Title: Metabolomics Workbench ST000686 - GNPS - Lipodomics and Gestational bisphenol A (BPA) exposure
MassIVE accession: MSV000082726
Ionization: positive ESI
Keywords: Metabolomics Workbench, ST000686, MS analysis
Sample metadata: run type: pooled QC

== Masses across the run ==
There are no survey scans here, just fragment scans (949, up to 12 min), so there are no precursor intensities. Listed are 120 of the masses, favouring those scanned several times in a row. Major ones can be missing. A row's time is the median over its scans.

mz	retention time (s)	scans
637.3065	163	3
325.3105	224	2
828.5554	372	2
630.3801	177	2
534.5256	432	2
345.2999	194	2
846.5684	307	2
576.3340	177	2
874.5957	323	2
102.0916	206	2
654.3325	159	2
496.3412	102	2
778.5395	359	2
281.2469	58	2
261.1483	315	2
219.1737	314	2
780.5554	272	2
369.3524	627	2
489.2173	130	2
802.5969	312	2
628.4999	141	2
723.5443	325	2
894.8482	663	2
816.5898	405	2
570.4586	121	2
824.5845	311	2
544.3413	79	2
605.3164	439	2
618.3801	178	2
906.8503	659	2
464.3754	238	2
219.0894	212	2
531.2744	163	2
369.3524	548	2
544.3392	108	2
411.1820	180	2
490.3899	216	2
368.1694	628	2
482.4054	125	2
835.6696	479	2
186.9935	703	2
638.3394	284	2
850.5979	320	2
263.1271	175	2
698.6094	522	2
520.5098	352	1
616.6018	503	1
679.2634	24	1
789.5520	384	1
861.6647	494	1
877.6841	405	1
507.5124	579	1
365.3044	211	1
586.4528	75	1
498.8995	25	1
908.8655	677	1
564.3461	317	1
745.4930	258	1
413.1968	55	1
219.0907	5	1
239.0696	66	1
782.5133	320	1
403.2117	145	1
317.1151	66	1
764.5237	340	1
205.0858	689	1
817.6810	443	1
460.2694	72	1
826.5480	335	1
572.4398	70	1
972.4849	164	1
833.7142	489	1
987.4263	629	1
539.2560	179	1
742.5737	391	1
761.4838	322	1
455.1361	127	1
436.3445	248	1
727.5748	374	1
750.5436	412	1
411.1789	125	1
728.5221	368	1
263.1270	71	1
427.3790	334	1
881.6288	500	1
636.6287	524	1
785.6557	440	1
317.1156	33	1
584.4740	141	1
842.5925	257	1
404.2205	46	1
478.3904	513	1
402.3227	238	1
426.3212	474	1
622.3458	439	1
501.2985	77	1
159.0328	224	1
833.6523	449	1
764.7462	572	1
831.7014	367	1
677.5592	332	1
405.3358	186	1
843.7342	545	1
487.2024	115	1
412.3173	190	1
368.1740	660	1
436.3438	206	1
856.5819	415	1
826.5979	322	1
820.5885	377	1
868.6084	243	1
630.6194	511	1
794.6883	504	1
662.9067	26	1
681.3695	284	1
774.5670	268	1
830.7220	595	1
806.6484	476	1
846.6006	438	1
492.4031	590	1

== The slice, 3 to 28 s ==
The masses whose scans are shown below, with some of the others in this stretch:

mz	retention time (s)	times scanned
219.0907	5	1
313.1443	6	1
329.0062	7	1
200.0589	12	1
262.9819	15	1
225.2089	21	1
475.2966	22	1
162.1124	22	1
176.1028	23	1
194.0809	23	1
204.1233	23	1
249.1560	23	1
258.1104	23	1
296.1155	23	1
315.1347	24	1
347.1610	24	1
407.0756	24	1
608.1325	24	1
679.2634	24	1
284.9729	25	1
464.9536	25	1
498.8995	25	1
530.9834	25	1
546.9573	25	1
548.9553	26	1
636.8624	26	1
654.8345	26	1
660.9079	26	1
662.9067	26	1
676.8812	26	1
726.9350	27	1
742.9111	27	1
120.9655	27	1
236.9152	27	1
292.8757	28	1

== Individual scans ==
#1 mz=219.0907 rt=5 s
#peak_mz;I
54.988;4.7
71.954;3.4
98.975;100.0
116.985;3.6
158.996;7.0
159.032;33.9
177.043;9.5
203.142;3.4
Likely metal adduct ion.

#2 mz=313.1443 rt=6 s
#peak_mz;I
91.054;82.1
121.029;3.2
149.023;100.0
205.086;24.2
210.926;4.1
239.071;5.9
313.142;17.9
[M+H]+ of C19H20O4; probably Benzyl butyl phthalate, CCCCOC(=O)c1ccccc1C(=O)OCc1ccccc1 or a near isomer.
Ranked candidates for C19H20O4 [M+H]+:
  Benzyl butyl phthalate, CCCCOC(=O)c1ccccc1C(=O)OCc1ccccc1, p=0.45
  none of these, p=0.55
Fragment ions:
  313.142 C19H21O4+ precursor
  239.071 C15H11O3+ (C4H10O lost)
  205.086 C12H13O3+
  149.023 C8H5O3+
  91.054 C7H7+

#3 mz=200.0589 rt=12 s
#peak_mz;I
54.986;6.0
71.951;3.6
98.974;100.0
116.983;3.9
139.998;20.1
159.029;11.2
Probably not a sample metabolite as such: calcium adduct ion, CaC7H14NO3+.

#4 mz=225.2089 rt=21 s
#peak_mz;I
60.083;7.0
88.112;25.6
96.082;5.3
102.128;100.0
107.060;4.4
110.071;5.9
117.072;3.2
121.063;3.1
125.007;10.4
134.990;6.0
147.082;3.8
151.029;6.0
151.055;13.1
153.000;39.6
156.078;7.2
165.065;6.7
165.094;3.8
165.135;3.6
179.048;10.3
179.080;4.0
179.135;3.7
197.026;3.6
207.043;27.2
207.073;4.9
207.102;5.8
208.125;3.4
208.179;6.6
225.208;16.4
Small ions: 102.128 C6H16N+, 88.112 C5H14N+.

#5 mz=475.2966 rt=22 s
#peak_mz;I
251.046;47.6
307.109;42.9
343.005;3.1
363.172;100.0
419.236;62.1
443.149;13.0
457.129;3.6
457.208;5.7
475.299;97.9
Likely formula C28H43O4P ([M+H]+, ion C28H44O4P+).
Ranked candidates for C28H43O4P [M+H]+:
  bis(2,4-ditert-butylphenyl) hydrogen phosphate, CC(C)(C)c1ccc(OP(=O)(O)Oc2ccc(C(C)(C)C)cc2C(C)(C)C)c(C(C)(C)C)c1, p=0.35
  none of these, p=0.65
Fragment ions:
  475.299 C28H44O4P+ precursor
  419.236 C24H36O4P+ (C4H8 lost)
  363.172 C20H28O4P+
  307.109 C16H20O4P+
  251.046 C12H12O4P+

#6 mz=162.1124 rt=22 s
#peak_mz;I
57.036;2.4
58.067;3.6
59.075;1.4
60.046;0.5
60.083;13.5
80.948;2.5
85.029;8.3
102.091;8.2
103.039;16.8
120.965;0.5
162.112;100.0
Best ion formula, uncertain: C7H16NO3+. A better scan would help confirm this.
Fragment ions:
  162.112 C7H16NO3+ precursor
  103.039 C4H7O3+ (C3H9N lost)
  102.091 C5H12NO+ (C2H4O2 lost)
  85.029 C4H5O2+

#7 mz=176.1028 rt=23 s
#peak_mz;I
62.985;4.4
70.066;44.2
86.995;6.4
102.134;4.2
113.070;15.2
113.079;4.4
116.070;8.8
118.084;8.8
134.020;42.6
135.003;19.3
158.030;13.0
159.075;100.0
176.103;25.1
[M+H]+ of C6H13N3O3, probably Citrulline, NC(=O)NCCCC(N)C(=O)O.

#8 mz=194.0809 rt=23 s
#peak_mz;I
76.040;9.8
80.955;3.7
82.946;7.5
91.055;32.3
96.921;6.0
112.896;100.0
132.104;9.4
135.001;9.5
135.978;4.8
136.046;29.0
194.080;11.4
The ion is C10H12NO3+. A better scan would help confirm this.

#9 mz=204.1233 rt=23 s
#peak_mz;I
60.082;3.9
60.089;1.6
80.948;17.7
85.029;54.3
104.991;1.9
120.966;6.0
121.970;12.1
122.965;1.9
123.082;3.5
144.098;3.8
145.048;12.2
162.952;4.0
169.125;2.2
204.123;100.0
The ion is C9H18NO4+.
Fragment ions:
  204.123 C9H18NO4+ precursor
  145.048 C6H9O4+ (C3H9N lost)
  85.029 C4H5O2+
  60.082 C3H10N+

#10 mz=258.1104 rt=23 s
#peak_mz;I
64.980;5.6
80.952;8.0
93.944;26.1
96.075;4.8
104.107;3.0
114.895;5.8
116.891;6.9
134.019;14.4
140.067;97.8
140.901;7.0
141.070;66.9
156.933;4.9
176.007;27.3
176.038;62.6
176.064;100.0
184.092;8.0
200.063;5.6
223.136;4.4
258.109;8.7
Best ion formula, uncertain: C8H21NO6P+. A better scan would help confirm this. Some main peaks are unassigned, so the spectrum may be mixed.

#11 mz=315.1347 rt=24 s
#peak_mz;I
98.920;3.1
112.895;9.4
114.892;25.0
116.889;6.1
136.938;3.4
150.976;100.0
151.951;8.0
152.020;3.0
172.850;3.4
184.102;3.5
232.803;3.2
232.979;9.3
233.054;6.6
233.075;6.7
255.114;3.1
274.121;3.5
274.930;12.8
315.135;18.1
Formula candidates: C14H23ClF3O2+ 0.12.

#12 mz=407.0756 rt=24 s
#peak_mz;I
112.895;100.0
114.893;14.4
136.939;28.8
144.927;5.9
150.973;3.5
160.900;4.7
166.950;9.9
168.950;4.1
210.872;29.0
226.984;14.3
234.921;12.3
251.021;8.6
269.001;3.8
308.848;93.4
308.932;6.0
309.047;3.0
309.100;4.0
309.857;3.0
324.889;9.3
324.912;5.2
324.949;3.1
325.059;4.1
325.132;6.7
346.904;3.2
Likely inorganic or metal-containing ion.

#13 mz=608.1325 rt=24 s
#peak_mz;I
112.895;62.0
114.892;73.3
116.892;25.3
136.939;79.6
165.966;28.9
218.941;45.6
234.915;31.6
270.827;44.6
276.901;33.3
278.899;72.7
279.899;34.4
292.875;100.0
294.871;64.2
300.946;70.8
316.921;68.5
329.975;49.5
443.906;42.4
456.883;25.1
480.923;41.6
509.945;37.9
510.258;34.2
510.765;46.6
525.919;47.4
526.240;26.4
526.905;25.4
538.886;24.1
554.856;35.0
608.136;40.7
Likely inorganic or metal-containing ion.

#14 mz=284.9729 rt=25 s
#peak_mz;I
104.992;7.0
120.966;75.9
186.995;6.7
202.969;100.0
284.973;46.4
Likely inorganic or metal-containing ion.

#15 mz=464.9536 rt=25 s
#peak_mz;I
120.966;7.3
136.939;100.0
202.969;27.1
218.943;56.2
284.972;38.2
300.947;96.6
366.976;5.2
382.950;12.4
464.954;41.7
Likely inorganic or metal-containing ion.

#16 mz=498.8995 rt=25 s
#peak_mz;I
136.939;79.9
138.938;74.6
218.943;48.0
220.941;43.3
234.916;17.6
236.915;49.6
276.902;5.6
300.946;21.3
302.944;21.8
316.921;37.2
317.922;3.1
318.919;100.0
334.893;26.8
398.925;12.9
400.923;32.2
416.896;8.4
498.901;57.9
Likely salt cluster ion.

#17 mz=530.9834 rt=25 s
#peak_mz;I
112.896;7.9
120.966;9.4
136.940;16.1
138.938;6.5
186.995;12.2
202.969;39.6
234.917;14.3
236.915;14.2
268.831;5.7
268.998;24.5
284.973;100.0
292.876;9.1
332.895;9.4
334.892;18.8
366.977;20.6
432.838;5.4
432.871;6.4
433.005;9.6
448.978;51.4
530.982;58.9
Likely inorganic or metal-containing ion.

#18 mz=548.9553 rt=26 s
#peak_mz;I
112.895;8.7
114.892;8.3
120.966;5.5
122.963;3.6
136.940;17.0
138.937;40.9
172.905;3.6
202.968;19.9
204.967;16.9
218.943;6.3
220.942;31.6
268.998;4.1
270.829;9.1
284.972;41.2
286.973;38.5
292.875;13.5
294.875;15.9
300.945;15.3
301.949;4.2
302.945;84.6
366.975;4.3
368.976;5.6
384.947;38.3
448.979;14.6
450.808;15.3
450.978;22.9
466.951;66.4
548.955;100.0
Likely inorganic or metal-containing ion.

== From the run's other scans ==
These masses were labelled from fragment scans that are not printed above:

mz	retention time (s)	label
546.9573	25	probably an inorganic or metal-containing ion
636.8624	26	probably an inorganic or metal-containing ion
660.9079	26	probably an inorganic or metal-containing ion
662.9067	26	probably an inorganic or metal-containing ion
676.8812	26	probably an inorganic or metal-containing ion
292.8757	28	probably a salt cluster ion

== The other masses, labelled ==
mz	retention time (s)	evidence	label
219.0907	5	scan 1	probably a metal adduct ion
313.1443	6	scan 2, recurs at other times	likely Benzyl butyl phthalate or an isomer, C19H20O4 [M+H]+, usually a lab contaminant (perhaps background, or a peak's tail)
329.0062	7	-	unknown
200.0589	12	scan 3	probably a calcium adduct ion
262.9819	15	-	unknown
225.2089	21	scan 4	unknown
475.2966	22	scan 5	probably C28H43O4P [M+H]+
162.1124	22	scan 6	tentatively C7H16NO3+
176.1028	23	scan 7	likely Citrulline, C6H13N3O3 [M+H]+
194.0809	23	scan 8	probably C10H12NO3+
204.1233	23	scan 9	C9H18NO4+
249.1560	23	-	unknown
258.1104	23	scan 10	tentatively C8H21NO6P+ (the spectrum may be mixed)
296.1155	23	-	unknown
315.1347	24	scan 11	unknown
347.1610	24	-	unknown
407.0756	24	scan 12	probably an inorganic or metal-containing ion
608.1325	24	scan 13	probably an inorganic or metal-containing ion
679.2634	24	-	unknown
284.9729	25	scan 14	probably an inorganic or metal-containing ion
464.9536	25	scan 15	probably an inorganic or metal-containing ion
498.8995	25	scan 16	probably a salt cluster ion
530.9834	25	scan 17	probably an inorganic or metal-containing ion
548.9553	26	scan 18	probably an inorganic or metal-containing ion
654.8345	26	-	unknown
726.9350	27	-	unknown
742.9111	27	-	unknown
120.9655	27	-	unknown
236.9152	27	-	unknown